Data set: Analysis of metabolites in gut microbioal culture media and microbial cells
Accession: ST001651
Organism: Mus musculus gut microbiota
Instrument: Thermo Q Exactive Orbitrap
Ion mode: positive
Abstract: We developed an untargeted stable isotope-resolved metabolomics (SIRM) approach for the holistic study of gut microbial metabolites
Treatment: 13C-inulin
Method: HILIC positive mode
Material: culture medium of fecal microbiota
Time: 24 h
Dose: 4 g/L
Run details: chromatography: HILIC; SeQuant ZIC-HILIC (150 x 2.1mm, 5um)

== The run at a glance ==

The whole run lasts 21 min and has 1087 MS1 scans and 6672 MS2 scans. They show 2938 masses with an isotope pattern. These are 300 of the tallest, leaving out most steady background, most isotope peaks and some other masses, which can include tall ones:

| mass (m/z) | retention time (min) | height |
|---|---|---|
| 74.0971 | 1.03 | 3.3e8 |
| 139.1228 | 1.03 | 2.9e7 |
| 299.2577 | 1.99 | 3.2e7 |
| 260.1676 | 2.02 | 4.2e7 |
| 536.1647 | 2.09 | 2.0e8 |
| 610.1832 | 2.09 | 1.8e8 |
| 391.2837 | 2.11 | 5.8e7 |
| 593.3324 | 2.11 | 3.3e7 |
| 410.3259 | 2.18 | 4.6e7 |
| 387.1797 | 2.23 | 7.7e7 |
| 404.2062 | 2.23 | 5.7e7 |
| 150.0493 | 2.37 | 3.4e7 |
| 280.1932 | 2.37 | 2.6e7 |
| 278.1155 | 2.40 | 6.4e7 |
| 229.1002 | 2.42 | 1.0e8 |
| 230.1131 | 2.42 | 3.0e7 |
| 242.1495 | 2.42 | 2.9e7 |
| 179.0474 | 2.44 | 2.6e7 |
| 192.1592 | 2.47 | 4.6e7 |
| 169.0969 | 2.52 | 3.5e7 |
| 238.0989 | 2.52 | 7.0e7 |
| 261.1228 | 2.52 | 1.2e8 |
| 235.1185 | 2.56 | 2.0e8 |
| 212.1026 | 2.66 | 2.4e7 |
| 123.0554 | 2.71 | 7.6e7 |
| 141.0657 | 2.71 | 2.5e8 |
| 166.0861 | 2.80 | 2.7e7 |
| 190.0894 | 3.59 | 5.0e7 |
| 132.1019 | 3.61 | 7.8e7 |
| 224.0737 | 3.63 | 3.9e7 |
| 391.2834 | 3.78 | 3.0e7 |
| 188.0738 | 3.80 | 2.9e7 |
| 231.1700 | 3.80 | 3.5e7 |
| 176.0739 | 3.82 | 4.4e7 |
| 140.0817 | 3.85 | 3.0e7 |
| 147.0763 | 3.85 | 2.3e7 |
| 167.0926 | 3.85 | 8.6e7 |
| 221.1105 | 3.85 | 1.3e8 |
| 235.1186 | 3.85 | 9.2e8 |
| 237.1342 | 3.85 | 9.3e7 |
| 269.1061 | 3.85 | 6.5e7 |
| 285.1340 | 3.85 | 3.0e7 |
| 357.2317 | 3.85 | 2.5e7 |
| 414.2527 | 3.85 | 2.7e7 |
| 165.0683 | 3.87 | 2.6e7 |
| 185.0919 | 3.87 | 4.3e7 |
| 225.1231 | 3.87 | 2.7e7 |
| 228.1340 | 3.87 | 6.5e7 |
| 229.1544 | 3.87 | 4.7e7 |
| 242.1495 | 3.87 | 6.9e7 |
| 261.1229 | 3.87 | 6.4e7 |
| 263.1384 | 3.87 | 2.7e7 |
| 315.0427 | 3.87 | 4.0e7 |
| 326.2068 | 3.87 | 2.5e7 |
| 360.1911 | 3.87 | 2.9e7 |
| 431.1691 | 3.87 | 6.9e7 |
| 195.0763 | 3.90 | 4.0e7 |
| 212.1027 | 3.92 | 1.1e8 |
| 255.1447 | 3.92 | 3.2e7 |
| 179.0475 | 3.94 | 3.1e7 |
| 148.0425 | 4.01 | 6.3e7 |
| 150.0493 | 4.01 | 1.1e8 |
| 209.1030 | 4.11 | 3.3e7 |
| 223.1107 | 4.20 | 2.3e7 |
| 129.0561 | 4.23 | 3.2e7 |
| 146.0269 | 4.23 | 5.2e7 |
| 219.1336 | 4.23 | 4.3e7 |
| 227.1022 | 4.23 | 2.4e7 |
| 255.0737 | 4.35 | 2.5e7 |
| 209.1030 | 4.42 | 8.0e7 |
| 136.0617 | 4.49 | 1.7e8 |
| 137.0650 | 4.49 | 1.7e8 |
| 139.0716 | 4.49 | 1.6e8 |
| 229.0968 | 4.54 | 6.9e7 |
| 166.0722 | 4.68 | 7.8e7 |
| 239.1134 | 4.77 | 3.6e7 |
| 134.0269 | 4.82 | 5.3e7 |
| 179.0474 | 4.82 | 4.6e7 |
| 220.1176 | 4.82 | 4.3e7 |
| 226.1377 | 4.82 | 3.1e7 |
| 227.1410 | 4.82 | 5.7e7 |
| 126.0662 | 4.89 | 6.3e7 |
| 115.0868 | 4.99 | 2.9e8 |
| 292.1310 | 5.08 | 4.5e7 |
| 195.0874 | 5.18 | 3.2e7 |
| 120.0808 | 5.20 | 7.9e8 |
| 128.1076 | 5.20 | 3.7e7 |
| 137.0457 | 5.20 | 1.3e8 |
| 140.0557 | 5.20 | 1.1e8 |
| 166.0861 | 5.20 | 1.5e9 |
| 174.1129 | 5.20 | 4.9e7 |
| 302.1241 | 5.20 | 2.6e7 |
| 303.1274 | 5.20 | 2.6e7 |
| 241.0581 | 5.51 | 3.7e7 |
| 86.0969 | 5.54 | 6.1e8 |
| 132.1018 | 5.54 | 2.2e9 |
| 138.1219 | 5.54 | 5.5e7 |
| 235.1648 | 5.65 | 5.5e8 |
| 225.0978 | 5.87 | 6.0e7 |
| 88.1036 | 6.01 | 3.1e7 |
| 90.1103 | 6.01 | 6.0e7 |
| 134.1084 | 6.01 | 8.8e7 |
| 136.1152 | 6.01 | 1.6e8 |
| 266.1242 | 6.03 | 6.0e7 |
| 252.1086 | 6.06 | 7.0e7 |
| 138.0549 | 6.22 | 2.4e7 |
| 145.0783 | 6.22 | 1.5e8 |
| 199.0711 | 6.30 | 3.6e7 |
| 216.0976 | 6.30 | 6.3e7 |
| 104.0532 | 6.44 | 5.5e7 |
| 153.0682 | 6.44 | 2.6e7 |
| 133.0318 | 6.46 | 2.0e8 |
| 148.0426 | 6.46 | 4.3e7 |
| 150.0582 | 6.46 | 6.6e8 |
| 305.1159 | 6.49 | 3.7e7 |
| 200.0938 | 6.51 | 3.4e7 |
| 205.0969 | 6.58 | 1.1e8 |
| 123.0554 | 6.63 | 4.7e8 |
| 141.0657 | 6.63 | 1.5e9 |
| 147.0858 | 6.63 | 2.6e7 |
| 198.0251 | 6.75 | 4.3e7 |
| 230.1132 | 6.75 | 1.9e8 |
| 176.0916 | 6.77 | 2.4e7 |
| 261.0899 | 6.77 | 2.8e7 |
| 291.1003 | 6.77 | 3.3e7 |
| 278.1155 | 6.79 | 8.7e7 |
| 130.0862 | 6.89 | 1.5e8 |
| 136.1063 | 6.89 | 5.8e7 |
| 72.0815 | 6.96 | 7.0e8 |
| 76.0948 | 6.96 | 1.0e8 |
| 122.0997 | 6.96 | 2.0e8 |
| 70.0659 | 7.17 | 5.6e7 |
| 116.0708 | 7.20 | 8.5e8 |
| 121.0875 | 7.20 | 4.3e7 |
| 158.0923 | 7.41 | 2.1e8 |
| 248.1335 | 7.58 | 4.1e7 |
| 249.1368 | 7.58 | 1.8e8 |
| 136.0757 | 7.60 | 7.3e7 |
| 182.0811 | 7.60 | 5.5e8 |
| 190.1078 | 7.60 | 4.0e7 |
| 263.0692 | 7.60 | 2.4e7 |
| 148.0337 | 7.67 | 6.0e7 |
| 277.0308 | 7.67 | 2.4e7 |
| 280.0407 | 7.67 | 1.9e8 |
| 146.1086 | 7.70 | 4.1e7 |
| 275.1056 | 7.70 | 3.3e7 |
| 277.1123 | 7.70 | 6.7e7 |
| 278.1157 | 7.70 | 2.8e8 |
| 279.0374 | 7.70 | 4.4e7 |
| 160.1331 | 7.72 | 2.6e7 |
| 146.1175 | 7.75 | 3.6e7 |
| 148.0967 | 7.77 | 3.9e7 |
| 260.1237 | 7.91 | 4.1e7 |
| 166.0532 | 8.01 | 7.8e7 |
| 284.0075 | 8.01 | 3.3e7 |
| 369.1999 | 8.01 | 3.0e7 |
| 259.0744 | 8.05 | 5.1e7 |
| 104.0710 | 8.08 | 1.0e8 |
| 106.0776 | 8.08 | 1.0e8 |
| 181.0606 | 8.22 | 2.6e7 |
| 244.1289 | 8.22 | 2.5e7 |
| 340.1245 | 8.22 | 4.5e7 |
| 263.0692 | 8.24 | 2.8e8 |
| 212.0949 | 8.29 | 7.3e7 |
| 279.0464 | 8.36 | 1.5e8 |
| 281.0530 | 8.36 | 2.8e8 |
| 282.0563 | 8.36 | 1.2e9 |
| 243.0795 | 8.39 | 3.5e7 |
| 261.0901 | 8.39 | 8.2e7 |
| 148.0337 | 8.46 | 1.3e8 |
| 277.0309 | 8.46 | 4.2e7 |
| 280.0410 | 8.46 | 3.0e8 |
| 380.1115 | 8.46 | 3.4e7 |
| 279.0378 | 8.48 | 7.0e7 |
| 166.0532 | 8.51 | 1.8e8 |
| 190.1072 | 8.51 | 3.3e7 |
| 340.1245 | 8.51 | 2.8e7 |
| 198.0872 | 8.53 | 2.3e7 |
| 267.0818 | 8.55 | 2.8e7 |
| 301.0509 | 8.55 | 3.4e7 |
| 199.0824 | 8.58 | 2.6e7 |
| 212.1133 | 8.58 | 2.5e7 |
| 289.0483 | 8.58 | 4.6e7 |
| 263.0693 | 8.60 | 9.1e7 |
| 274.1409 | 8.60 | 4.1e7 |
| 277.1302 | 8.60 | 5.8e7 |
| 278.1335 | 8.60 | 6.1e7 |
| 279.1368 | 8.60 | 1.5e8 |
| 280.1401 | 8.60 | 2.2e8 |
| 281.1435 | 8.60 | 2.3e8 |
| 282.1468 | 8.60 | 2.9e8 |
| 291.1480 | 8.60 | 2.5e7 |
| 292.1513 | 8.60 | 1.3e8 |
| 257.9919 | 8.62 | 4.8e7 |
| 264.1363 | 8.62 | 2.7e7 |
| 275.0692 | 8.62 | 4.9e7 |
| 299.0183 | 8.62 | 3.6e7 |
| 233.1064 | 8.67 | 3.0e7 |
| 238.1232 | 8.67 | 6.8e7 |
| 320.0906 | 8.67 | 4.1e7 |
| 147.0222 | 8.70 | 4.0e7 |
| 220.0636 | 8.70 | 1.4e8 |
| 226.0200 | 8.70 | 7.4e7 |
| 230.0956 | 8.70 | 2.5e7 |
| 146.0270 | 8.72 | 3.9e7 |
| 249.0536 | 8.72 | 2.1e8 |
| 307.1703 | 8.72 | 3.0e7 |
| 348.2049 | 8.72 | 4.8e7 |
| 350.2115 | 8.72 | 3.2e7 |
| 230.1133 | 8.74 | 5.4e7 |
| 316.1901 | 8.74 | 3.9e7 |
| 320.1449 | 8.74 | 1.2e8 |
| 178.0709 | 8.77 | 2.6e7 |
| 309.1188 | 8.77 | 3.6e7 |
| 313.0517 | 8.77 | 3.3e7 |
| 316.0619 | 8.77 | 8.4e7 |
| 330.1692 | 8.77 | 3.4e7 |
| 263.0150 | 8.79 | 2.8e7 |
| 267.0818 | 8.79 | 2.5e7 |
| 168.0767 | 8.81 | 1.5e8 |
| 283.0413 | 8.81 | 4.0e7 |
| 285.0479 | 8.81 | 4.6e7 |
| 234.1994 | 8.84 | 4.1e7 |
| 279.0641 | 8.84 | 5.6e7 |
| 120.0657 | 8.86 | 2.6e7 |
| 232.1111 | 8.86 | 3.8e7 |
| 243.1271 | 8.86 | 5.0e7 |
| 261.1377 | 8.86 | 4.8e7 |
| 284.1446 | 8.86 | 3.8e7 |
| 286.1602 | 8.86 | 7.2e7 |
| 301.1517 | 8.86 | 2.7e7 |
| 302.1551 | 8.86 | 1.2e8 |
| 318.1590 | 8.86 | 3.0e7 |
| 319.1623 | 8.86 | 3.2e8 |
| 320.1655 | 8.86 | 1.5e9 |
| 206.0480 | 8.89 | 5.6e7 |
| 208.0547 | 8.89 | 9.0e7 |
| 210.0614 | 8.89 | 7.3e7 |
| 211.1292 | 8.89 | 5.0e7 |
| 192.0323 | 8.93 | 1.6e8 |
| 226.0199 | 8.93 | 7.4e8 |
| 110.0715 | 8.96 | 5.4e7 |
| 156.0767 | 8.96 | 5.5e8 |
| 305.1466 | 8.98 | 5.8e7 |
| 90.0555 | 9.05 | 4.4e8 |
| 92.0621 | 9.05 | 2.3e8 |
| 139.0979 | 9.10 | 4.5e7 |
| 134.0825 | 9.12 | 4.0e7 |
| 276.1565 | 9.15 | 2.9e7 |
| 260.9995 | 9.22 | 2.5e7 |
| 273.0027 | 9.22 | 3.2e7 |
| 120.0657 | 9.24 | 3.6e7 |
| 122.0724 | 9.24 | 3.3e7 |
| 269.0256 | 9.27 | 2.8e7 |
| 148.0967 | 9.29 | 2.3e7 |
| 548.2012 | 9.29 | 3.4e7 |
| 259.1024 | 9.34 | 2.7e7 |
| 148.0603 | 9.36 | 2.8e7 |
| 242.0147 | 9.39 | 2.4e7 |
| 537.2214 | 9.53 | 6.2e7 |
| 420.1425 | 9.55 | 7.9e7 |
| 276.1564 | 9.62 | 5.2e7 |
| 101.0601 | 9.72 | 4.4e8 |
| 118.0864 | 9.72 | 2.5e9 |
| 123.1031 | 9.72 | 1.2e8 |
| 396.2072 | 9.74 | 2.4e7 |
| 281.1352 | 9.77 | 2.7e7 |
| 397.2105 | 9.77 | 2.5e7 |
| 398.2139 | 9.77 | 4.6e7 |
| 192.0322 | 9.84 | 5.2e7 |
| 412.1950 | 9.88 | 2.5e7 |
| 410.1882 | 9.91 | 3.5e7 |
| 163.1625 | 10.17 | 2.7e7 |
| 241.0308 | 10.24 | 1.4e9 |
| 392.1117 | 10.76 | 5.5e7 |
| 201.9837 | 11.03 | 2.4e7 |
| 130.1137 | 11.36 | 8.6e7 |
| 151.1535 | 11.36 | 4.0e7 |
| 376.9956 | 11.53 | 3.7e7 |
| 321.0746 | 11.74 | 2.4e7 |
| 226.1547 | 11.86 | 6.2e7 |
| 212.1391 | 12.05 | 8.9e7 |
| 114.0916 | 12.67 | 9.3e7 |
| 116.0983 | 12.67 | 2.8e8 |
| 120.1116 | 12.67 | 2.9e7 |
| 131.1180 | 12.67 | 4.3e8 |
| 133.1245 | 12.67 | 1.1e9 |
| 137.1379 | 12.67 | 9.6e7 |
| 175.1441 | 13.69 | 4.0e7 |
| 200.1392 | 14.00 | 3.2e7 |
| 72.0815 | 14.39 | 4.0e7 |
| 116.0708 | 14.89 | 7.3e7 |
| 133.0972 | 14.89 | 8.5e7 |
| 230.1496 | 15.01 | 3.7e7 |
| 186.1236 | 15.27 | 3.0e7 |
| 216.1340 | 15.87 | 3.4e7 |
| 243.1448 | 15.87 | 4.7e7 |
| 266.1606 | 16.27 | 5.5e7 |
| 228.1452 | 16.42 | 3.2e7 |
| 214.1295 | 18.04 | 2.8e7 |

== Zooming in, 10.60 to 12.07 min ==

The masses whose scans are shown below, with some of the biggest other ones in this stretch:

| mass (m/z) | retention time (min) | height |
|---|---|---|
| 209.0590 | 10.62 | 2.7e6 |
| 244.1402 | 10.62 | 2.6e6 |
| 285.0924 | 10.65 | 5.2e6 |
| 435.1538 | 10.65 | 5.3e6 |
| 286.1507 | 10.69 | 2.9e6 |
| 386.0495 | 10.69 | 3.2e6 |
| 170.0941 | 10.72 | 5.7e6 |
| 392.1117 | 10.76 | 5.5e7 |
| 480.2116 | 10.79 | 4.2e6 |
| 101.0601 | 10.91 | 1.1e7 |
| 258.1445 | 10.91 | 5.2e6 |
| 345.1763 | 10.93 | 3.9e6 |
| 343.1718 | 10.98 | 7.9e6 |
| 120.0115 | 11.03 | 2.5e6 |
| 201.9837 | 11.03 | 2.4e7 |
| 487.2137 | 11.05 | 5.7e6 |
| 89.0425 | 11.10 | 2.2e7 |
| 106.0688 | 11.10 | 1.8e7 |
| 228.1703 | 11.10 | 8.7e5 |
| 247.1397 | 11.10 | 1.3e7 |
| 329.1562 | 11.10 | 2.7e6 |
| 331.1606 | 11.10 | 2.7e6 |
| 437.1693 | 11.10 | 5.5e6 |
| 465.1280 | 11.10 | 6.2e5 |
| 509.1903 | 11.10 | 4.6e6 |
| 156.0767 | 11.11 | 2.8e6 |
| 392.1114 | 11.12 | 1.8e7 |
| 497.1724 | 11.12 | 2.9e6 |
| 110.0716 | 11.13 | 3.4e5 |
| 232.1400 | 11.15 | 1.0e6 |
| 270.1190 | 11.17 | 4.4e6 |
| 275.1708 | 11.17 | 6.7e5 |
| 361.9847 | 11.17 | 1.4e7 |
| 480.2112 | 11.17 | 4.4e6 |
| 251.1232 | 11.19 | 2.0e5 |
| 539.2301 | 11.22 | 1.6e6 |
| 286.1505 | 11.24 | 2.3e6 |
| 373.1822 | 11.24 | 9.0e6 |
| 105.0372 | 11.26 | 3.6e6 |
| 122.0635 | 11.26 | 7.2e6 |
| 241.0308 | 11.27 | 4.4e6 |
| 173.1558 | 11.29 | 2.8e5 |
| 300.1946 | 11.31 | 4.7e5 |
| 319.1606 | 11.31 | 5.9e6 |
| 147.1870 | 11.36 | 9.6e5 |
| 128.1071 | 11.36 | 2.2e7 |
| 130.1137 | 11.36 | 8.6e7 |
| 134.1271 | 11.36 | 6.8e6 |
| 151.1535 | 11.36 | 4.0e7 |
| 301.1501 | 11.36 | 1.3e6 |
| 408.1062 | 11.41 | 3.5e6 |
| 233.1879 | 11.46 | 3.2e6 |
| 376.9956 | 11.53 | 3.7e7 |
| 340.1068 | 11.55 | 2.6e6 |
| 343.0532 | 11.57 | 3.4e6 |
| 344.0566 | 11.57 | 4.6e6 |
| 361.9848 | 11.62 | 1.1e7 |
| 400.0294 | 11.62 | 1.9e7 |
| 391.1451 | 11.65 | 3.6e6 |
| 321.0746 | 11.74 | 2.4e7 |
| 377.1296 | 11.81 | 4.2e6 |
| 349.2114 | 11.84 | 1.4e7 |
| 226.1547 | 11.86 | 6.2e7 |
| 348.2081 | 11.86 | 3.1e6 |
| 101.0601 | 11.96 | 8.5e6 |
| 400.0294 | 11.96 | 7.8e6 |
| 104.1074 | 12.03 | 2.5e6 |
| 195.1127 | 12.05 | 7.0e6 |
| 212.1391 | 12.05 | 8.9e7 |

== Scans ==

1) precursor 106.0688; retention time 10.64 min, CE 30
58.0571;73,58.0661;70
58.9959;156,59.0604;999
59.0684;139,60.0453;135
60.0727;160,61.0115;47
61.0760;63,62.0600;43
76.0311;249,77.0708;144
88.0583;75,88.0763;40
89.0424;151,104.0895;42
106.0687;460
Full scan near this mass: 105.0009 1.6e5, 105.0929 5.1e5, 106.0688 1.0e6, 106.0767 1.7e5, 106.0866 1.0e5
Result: The ion is C4H12NS+. This scan alone may not settle the call. Much of the strong signal is not assigned to this ion.

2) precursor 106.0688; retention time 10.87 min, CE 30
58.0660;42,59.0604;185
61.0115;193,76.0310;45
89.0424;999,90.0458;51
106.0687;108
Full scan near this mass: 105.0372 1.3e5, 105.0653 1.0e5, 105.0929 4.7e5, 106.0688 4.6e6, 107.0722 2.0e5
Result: Ion formula probably C4H12NS+. This ion alone may not settle the call. Estimated probability 0.86.
Peak assignments: 106.0687 C4H12NS+ precursor | 89.0424 C4H9S+ (loss of NH3) | 61.0115 C2H5S+ (loss of C2H7N)

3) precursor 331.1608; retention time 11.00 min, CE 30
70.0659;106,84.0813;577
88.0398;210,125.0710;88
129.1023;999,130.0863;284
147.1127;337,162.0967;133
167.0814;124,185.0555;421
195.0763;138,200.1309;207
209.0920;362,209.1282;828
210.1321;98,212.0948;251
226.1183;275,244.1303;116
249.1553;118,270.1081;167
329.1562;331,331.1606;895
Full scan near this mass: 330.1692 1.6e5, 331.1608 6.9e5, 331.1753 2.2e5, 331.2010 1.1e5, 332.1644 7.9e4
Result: Ion C13H23N4O6+, likely [M+H]+ of C13H22N4O6; structure open. Estimated probability 0.82.
Peak assignments: 270.1081 C11H16N3O5+ (loss of C2H7NO) | 249.1553 C9H21N4O4+ (loss of C4H2O2) | 244.1303 C10H18N3O4+ (loss of C3H5NO2) | 226.1183 C10H16N3O3+ (loss of C3H7NO3) | 209.1282 C11H17N2O2+ (loss of C2H6N2O4) | 209.0920 C10H13N2O3+ (loss of C3H10N2O3) | 195.0763 C9H11N2O3+ (loss of C4H12N2O3) | 185.0555 C7H9N2O4+ (loss of C6H14N2O2) | 167.0814 C8H11N2O2+ (loss of C5H12N2O4) | 147.1127 C6H15N2O2+ (loss of C7H8N2O4) | 130.0863 C6H12NO2+ | 129.1023 C6H13N2O+ | 125.0710 C6H9N2O+ | 88.0398 C3H6NO2+ | 84.0813 C5H10N+ | 70.0659 C4H8N+

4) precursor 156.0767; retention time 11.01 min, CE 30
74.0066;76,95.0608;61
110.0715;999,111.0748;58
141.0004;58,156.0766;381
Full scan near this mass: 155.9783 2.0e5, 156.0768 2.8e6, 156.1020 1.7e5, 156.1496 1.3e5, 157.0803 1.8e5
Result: [M+H]+ of C6H9N3O2; a weak lead is histidine, NC(Cc1c[nH]cn1)C(=O)O or something close to it. Estimated probability 0.63.
Candidates for C6H9N3O2 [M+H]+, with the chance of each: 0.45 histidine, NC(Cc1c[nH]cn1)C(=O)O | 0.55 other
Peak assignments: 156.0766 C6H10N3O2+ precursor | 110.0715 C5H8N3+ (loss of CH2O2) | 95.0608 C5H7N2+ (loss of CH3NO2)

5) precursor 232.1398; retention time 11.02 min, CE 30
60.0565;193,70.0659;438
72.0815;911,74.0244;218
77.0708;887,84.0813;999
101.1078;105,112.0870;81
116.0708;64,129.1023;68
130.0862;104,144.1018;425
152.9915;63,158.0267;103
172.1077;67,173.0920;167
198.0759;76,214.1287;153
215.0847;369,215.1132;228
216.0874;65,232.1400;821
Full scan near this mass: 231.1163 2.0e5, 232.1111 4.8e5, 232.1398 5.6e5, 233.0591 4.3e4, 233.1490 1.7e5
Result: Ion formula probably C8H18N5O3+. Estimated probability 0.65.
Peak assignments: 232.1400 C8H18N5O3+ precursor | 215.1132 C8H15N4O3+ (loss of NH3) | 173.0920 C7H13N2O3+ (loss of CH5N3) | 172.1077 C7H14N3O2+ (loss of CH4N2O) | 130.0862 C6H12NO2+ (loss of C2H6N4O) | 129.1023 C6H13N2O+ (loss of C2H5N3O2) | 116.0708 C5H10NO2+ (loss of C3H8N4O) | 112.0870 C5H10N3+ (loss of C3H8N2O3) | 101.1078 C5H13N2+ (loss of C3H5N3O3) | 84.0813 C5H10N+ (loss of C3H8N4O3) | 77.0708 C2H9N2O+ (loss of C6H9N3O2) | 74.0244 C2H4NO2+ (loss of C6H14N4O) | 72.0815 C4H10N+ (loss of C4H8N4O3) | 70.0659 C4H8N+ (loss of C4H10N4O3)

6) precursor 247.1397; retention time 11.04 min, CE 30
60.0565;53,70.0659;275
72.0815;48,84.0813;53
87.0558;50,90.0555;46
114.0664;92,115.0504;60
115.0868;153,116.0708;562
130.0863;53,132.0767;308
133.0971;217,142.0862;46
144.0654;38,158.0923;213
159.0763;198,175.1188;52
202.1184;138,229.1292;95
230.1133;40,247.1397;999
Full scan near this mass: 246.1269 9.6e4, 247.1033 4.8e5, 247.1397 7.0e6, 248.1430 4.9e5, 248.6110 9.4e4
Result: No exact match. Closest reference: Targinine, CNC(=N)NCCCC(N)C(=O)O ([M+H]+ 189.1346), shifted by +58.0055 (+C2H2O2). Likely C9H18N4O4, observed as [M+H]+. The formula is firmer than the structure.
Peak assignments: 247.1397 C9H19N4O4+ precursor | 230.1133 C9H16N3O4+ (loss of NH3) | 229.1292 C9H17N4O3+ (loss of H2O) | 202.1184 C8H16N3O3+ (loss of CH3NO) | 158.0923 C6H12N3O2+ (loss of C3H7NO2) | 133.0971 C5H13N2O2+ (loss of C4H6N2O2) | 132.0767 C4H10N3O2+ (loss of C5H9NO2) | 130.0863 C6H12NO2+ (loss of C3H7N3O2) | 116.0708 C5H10NO2+ (loss of C4H9N3O2) | 115.0868 C5H11N2O+ (loss of C4H8N2O3) | 115.0504 C4H7N2O2+ (loss of C5H12N2O2) | 72.0815 C4H10N+ (loss of C5H9N3O4) | 70.0659 C4H8N+ (loss of C5H11N3O4)

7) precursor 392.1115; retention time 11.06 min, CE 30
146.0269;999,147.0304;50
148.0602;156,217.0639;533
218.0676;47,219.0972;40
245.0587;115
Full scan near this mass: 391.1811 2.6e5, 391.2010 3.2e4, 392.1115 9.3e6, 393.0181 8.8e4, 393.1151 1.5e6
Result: Ion C14H22N3O8S+, likely [M+H]+ of C14H21N3O8S; structure open. Estimated probability 0.94.
Peak assignments: 245.0587 C9H13N2O4S+ (loss of C5H9NO4) | 219.0972 C8H15N2O5+ (loss of C6H7NO3S) | 217.0639 C8H13N2O3S+ (loss of C6H9NO5) | 148.0602 C5H10NO4+ | 146.0269 C5H8NO2S+

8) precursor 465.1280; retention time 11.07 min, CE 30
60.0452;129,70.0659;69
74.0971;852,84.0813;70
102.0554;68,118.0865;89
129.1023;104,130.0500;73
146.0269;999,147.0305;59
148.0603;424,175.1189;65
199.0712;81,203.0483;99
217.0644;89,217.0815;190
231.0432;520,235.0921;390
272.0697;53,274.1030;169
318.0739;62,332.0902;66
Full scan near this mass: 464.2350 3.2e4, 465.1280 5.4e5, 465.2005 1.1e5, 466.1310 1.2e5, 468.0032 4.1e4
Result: Fragments with one fitting formula: 130.0500 C5H8NO3+, 118.0865 C5H12NO2+, 102.0554 C4H8NO2+, 84.0813 C5H10N+, 74.0971 C4H12N+, 70.0659 C4H8N+, 60.0452 C2H6NO+. Candidate ion formulas, none certain: C16H25N4O10S+ 0.10. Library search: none.

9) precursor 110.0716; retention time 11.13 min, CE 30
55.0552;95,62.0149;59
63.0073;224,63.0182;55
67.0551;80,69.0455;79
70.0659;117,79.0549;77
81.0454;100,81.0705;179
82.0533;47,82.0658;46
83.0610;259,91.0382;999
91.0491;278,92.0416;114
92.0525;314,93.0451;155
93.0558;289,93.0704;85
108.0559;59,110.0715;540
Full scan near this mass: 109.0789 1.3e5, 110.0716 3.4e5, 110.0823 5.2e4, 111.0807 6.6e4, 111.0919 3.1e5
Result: Ion formula probably C5H8N3+. Possibly formed in the source. Much of the strong signal is not assigned to this ion.

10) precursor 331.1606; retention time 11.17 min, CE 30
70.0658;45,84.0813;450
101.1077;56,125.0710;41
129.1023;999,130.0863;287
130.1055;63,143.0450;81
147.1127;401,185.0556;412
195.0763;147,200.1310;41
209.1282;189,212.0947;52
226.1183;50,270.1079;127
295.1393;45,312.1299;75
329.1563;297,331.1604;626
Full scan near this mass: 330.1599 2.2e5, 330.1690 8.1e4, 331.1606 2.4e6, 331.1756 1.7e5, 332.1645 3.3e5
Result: Ion C13H23N4O6+, likely [M+H]+ of C13H22N4O6; structure open. Estimated probability 0.70.
Peak assignments: 295.1393 C13H19N4O4+ (loss of 2 H2O) | 270.1079 C11H16N3O5+ (loss of C2H7NO) | 226.1183 C10H16N3O3+ (loss of C3H7NO3) | 209.1282 C11H17N2O2+ (loss of C2H6N2O4) | 195.0763 C9H11N2O3+ (loss of C4H12N2O3) | 185.0556 C7H9N2O4+ (loss of C6H14N2O2) | 147.1127 C6H15N2O2+ (loss of C7H8N2O4) | 143.0450 C5H7N2O3+ (loss of C8H16N2O3) | 130.0863 C6H12NO2+ | 129.1023 C6H13N2O+ | 125.0710 C6H9N2O+ | 101.1077 C5H13N2+ | 84.0813 C5H10N+ | 70.0658 C4H8N+

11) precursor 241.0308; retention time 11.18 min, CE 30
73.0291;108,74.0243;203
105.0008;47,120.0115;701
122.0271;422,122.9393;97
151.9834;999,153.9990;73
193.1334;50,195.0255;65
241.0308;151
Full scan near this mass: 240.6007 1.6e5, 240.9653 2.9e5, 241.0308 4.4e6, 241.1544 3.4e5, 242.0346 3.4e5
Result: Neutral formula C6H12N2O4S2 ([M+H]+); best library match Cystine, SMILES NC(CSSCC(N)C(=O)O)C(=O)O.
Peak assignments: 241.0308 C6H13N2O4S2+ precursor | 195.0255 C5H11N2O2S2+ (loss of CH2O2) | 153.9990 C3H8NO2S2+ (loss of C3H5NO2) | 151.9834 C3H6NO2S2+ (loss of C3H7NO2) | 122.0271 C3H8NO2S+ (loss of C3H5NO2S) | 120.0115 C3H6NO2S+ (loss of C3H7NO2S) | 74.0243 C2H4NO2+ (loss of C4H9NO2S2)

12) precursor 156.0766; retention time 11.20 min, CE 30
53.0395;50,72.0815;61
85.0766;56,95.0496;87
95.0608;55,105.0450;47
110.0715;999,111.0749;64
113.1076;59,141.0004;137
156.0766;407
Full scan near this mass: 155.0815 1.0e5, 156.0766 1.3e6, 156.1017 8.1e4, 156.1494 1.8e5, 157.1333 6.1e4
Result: Ion C6H10N3O2+, likely [M+H]+ of C6H9N3O2; structure open. Estimated probability 0.99.
Candidates for C6H9N3O2 [M+H]+, with the chance of each: 0.15 histidine, NC(Cc1c[nH]cn1)C(=O)O | 0.85 other
Peak assignments: 156.0766 C6H10N3O2+ precursor | 110.0715 C5H8N3+ (loss of CH2O2) | 95.0608 C5H7N2+ (loss of CH3NO2) | 85.0766 C4H9N2+ (loss of C2HNO2) | 72.0815 C4H10N+ (loss of C2N2O2) | 53.0395 C4H5+ (loss of C2H5N3O2)

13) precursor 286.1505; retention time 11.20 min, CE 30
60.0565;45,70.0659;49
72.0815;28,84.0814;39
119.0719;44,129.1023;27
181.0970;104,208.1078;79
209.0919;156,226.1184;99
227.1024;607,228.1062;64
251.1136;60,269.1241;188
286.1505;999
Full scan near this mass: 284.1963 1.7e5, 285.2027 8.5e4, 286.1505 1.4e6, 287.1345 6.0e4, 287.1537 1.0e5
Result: Ion C11H20N5O4+, likely [M+H]+ of C11H19N5O4; structure open. Estimated probability 0.95.
Candidates for C11H19N5O4 [M+H]+, with the chance of each: 0.50 cyclo(L-arginyl-glutamyl), N=C(N)NCCCC1NC(=O)C(CCC(=O)O)NC1=O | 0.03 NC(N)=NCCCC(NC(=O)C1CCC(=O)N1)C(=O)O | 0.47 other
Peak assignments: 286.1505 C11H20N5O4+ precursor | 269.1241 C11H17N4O4+ (loss of NH3) | 251.1136 C11H15N4O3+ (loss of H2O + NH3) | 227.1024 C10H15N2O4+ (loss of CH5N3) | 226.1184 C10H16N3O3+ (loss of CH4N2O) | 209.0919 C10H13N2O3+ (loss of CH7N3O) | 208.1078 C10H14N3O2+ (loss of CH6N2O2) | 181.0970 C9H13N2O2+ (loss of C2H7N3O2) | 129.1023 C6H13N2O+ (loss of C5H7N3O3) | 84.0814 C5H10N+ | 72.0815 C4H10N+ | 70.0659 C4H8N+

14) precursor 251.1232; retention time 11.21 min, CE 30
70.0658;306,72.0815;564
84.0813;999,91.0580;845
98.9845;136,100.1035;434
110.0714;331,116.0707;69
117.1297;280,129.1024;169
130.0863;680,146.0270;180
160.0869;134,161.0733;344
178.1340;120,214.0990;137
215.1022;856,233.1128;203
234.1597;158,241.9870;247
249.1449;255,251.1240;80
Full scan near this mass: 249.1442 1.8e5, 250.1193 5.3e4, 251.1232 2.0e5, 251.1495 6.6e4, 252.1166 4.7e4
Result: Losses from the precursor: H2O to 233.1128, 2 H2O to 215.1022. Fragments with one fitting formula: 116.0707 C5H10NO2+, 110.0714 C5H8N3+, 84.0813 C5H10N+, 72.0815 C4H10N+, 70.0658 C4H8N+. No confident formula. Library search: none.

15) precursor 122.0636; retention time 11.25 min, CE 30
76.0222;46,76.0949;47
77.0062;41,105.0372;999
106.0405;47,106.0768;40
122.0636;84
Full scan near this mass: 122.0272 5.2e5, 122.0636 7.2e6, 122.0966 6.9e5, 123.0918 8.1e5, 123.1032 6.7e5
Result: The ion is C4H12NOS+. Estimated probability 1.00.
Peak assignments: 122.0636 C4H12NOS+ precursor | 105.0372 C4H9OS+ (loss of NH3) | 77.0062 C2H5OS+ (loss of C2H7N) | 76.0222 C2H6NS+ (loss of C2H6O)

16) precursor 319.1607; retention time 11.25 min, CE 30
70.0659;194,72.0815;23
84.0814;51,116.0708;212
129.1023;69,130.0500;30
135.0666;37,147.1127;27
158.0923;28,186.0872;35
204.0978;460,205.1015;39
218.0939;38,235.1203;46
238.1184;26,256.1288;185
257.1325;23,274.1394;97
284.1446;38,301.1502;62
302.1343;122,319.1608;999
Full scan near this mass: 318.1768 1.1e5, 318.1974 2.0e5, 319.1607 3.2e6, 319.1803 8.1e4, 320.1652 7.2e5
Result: Ion C12H23N4O6+, likely [M+H]+ of C12H22N4O6; structure open. Estimated probability 0.95. Likely class: Carboxylic acids and derivatives.
Peak assignments: 319.1608 C12H23N4O6+ precursor | 302.1343 C12H20N3O6+ (loss of NH3) | 301.1502 C12H21N4O5+ (loss of H2O) | 274.1394 C11H20N3O5+ (loss of CH3NO) | 256.1288 C11H18N3O4+ (loss of CH5NO2) | 238.1184 C11H16N3O3+ | 235.1203 C11H15N4O2+ | 218.0939 C11H12N3O2+ | 204.0978 C7H14N3O4+ (loss of C5H9NO2) | 186.0872 C7H12N3O3+ (loss of C5H11NO3) | 158.0923 C6H12N3O2+ (loss of C6H11NO4) | 147.1127 C6H15N2O2+ (loss of C6H8N2O4) | 135.0666 C6H7N4+ | 130.0500 C5H8NO3+ (loss of C7H15N3O3) | 129.1023 C6H13N2O+ (loss of C6H10N2O5) | 116.0708 C5H10NO2+ | 84.0814 C5H10N+ | 72.0815 C4H10N+ | 70.0659 C4H8N+

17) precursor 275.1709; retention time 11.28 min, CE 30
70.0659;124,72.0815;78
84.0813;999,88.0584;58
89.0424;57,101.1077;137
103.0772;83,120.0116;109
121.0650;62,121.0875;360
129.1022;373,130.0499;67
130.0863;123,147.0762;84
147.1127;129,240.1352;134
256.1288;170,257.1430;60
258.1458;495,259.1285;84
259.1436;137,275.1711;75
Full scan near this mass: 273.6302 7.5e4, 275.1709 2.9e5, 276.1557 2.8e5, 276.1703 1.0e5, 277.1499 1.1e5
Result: Ion C11H23N4O4+, likely [M+H]+ of C11H22N4O4; structure open. Estimated probability 0.79.
Candidates for C11H22N4O4 [M+H]+, with the chance of each: 0.14 Lys-Gln, NCCCCC(N)C(=O)NC(CCC(N)=O)C(=O)O | 0.12 Gln-Lys, NCCCCC(NC(=O)C(N)CCC(N)=O)C(=O)O | 0.06 Lysyl-Gamma-glutamate, NCCCCC(N)C(=O)NC(=O)CCC(N)C(=O)O | 0.68 other
Peak assignments: 275.1711 C11H23N4O4+ precursor | 258.1458 C11H20N3O4+ (loss of NH3) | 240.1352 C11H18N3O3+ (loss of H2O + NH3) | 147.1127 C6H15N2O2+ (loss of C5H8N2O2) | 147.0762 C5H11N2O3+ (loss of C6H12N2O) | 130.0863 C6H12NO2+ (loss of C5H11N3O2) | 130.0499 C5H8NO3+ (loss of C6H15N3O) | 129.1022 C6H13N2O+ (loss of C5H10N2O3) | 121.0650 C8H9O+ | 101.1077 C5H13N2+ (loss of C6H10N2O4) | 84.0813 C5H10N+ (loss of C6H13N3O4) | 72.0815 C4H10N+ | 70.0659 C4H8N+

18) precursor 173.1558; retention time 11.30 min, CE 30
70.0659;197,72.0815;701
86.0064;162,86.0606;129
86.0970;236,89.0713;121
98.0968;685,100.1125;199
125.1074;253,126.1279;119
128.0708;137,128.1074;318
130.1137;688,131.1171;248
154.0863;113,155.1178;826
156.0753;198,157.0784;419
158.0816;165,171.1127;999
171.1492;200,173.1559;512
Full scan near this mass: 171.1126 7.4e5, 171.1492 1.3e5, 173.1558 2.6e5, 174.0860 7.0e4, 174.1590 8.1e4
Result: No confident formula. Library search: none.

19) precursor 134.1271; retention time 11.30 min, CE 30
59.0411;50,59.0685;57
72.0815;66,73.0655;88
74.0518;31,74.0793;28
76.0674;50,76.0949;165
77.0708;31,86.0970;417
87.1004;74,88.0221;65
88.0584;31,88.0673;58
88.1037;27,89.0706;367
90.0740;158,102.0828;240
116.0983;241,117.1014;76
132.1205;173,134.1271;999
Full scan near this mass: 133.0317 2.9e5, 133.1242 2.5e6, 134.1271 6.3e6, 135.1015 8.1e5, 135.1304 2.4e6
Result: Losses from the precursor: C2H7N to 89.0706. Fragments with one fitting formula: 89.0706 C3H9N2O+, 77.0708 C2H9N2O+. No confident formula. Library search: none.

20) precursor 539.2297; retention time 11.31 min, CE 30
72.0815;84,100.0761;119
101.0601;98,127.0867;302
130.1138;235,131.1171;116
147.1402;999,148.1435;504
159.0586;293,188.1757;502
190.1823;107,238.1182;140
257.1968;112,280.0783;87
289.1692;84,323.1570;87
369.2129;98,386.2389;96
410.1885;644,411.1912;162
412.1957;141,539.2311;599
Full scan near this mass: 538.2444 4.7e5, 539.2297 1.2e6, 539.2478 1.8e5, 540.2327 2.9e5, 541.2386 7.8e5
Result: Losses from the precursor: C5H7NO3 to 410.1885. Fragments with one fitting formula: 101.0601 C5H9O2+, 100.0761 C5H10NO+, 72.0815 C4H10N+. No confident formula. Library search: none.

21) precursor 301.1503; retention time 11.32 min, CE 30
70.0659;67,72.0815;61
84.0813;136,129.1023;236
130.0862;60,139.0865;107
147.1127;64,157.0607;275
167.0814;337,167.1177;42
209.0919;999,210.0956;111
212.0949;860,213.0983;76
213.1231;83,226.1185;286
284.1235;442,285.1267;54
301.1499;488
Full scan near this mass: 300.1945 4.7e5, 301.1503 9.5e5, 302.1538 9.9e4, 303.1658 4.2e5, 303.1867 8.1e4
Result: Ion formula probably C12H21N4O5+. Estimated probability 0.82.
Peak assignments: 301.1499 C12H21N4O5+ precursor | 284.1235 C12H18N3O5+ (loss of NH3) | 226.1185 C10H16N3O3+ (loss of C2H5NO2) | 213.1231 C10H17N2O3+ (loss of C2H4N2O2) | 209.0919 C10H13N2O3+ (loss of C2H8N2O2) | 167.1177 C9H15N2O+ (loss of C3H6N2O4) | 167.0814 C8H11N2O2+ (loss of C4H10N2O3) | 157.0607 C6H9N2O3+ (loss of C6H12N2O2) | 147.1127 C6H15N2O2+ (loss of C6H6N2O3) | 139.0865 C7H11N2O+ (loss of C5H10N2O4) | 130.0862 C6H12NO2+ (loss of C6H9N3O3) | 129.1023 C6H13N2O+ (loss of C6H8N2O4) | 84.0813 C5H10N+ | 72.0815 C4H10N+ | 70.0659 C4H8N+

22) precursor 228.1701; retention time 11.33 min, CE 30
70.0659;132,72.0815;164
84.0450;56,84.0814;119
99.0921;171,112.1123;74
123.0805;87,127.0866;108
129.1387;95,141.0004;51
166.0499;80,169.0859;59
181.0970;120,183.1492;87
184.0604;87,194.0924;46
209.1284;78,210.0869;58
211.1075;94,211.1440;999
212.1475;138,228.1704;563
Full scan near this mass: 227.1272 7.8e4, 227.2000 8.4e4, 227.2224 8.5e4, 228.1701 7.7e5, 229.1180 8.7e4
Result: Ion formula probably C11H22N3O2+. Estimated probability 0.86.
Peak assignments: 228.1704 C11H22N3O2+ precursor | 211.1440 C11H19N2O2+ (loss of NH3) | 183.1492 C10H19N2O+ (loss of CH3NO) | 129.1387 C7H17N2+ (loss of C4H5NO2) | 127.0866 C6H11N2O+ (loss of C5H11NO) | 123.0805 C8H11O+ (loss of C3H11N3O) | 112.1123 C7H14N+ (loss of C4H8N2O2) | 99.0921 C5H11N2+ (loss of C6H11NO2) | 84.0814 C5H10N+ (loss of C6H12N2O2) | 84.0450 C4H6NO+ (loss of C7H16N2O) | 72.0815 C4H10N+ (loss of C7H12N2O2) | 70.0659 C4H8N+ (loss of C7H14N2O2)

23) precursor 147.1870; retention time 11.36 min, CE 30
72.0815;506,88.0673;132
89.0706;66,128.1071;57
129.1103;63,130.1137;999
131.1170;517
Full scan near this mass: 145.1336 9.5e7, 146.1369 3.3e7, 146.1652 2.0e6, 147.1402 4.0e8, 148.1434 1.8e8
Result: No confident formula. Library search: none. The spectrum may be mixed.

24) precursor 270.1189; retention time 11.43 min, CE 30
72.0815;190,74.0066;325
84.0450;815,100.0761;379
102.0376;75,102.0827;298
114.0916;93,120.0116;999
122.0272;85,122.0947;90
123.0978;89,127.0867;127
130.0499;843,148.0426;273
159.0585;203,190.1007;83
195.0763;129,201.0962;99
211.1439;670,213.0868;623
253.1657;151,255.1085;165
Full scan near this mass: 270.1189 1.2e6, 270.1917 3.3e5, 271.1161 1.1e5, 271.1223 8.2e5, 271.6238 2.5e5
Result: Fragments with one fitting formula: 100.0761 C5H10NO+, 72.0815 C4H10N+. No confident formula. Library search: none.

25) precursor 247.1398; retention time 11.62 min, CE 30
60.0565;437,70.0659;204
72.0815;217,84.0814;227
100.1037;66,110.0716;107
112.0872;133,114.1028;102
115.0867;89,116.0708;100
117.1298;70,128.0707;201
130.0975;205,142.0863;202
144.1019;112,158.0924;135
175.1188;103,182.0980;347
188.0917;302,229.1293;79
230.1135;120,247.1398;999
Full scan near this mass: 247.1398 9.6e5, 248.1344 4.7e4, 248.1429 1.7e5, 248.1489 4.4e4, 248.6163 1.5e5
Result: Ion C9H19N4O4+, likely [M+H]+ of C9H18N4O4; structure open. Estimated probability 0.82.
Peak assignments: 247.1398 C9H19N4O4+ precursor | 230.1135 C9H16N3O4+ (loss of NH3) | 229.1293 C9H17N4O3+ (loss of H2O) | 188.0917 C8H14NO4+ (loss of CH5N3) | 175.1188 C6H15N4O2+ (loss of C3H4O2) | 158.0924 C6H12N3O2+ (loss of C3H7NO2) | 144.1019 C7H14NO2+ (loss of C2H5N3O2) | 142.0863 C7H12NO2+ (loss of C2H7N3O2) | 130.0975 C5H12N3O+ (loss of C4H7NO3) | 128.0707 C6H10NO2+ (loss of C3H9N3O2) | 116.0708 C5H10NO2+ (loss of C4H9N3O2) | 115.0867 C5H11N2O+ (loss of C4H8N2O3) | 114.1028 C5H12N3+ (loss of C4H7NO4) | 112.0872 C5H10N3+ (loss of C4H9NO4) | 110.0716 C5H8N3+ (loss of C4H11NO4) | 84.0814 C5H10N+ (loss of C4H9N3O4) | 72.0815 C4H10N+ (loss of C5H9N3O4) | 70.0659 C4H8N+ (loss of C5H11N3O4)

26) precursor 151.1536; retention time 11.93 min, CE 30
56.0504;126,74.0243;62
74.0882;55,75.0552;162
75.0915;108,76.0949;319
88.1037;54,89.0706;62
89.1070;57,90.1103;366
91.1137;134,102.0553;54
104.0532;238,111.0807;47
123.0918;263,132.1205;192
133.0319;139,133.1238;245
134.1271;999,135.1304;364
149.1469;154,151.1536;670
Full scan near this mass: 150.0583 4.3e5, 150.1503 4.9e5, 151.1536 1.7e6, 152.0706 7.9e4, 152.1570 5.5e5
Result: Losses from the precursor: NH3 to 134.1271. Fragments with one fitting formula: 89.1070 C4H13N2+, 75.0915 C3H11N2+. No confident formula. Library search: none.

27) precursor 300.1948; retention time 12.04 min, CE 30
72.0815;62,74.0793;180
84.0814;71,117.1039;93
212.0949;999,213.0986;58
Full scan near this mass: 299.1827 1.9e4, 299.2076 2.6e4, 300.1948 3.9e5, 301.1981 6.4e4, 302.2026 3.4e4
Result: Fragments with one fitting formula: 84.0814 C5H10N+, 72.0815 C4H10N+. No confident formula. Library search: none.

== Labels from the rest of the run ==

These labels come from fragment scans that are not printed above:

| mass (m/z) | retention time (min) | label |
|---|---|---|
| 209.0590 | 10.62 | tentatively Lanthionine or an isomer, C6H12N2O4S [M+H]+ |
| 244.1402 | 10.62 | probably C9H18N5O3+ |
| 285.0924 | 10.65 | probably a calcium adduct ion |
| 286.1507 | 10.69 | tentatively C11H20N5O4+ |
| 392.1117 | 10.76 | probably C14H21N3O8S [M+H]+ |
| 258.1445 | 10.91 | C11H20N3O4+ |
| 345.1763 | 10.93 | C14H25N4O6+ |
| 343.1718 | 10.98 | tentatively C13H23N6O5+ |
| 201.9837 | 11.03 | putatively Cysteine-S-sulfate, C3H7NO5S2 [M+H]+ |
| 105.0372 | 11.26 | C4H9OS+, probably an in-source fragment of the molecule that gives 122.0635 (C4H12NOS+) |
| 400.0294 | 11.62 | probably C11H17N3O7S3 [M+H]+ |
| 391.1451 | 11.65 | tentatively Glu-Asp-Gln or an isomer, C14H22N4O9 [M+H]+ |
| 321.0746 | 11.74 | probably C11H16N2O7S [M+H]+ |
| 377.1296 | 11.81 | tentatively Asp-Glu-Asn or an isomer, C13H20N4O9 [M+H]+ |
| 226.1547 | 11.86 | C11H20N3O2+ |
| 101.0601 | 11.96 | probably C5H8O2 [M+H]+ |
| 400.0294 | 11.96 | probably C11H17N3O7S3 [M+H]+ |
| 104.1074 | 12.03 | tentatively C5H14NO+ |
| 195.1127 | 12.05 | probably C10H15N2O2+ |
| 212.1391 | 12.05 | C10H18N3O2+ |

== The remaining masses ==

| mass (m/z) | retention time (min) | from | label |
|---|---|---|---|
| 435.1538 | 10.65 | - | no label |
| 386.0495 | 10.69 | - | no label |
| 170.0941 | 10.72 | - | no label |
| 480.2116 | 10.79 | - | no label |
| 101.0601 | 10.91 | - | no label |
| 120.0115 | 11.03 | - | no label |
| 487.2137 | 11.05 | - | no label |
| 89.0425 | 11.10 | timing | probably an in-source fragment of the molecule that gives 106.0688 (C4H12NS+) |
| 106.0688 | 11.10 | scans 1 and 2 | probably C4H12NS+ (the spectrum may be mixed) |
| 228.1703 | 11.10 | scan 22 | tentatively C11H22N3O2+ |
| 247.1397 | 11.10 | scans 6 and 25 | probably C9H18N4O4 [M+H]+ |
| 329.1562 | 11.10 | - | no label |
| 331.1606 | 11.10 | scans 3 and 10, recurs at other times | probably C13H22N4O6 [M+H]+ (perhaps background, or a peak's tail) |
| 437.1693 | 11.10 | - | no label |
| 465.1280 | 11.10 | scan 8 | no label |
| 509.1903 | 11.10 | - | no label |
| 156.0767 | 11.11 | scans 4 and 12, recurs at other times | tentatively histidine or an isomer, C6H9N3O2 [M+H]+ (perhaps background, or a peak's tail) |
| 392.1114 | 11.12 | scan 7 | probably C14H21N3O8S [M+H]+ |
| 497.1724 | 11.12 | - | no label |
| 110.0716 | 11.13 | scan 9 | tentatively C5H8N3+ (the spectrum may be mixed) |
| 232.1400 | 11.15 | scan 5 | tentatively C8H18N5O3+ |
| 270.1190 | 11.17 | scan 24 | no label |
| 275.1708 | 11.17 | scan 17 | probably C11H22N4O4 [M+H]+ |
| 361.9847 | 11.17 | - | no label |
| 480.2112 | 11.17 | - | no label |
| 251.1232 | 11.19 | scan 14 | no label |
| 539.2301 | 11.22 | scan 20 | no label |
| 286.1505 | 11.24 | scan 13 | probably C11H19N5O4 [M+H]+ |
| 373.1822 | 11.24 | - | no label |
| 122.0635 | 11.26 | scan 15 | C4H12NOS+ |
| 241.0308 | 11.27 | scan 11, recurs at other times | putatively Cystine, C6H12N2O4S2 [M+H]+ (perhaps background, or a peak's tail) |
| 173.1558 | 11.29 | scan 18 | no label |
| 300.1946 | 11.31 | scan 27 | no label |
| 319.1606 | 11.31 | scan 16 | probably C12H22N4O6 [M+H]+ |
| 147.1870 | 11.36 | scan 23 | no label |
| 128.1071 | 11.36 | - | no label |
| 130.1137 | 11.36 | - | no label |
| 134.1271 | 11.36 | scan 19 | no label |
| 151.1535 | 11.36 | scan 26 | no label |
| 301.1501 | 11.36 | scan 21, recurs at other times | tentatively C12H21N4O5+ (perhaps background, or a peak's tail) |
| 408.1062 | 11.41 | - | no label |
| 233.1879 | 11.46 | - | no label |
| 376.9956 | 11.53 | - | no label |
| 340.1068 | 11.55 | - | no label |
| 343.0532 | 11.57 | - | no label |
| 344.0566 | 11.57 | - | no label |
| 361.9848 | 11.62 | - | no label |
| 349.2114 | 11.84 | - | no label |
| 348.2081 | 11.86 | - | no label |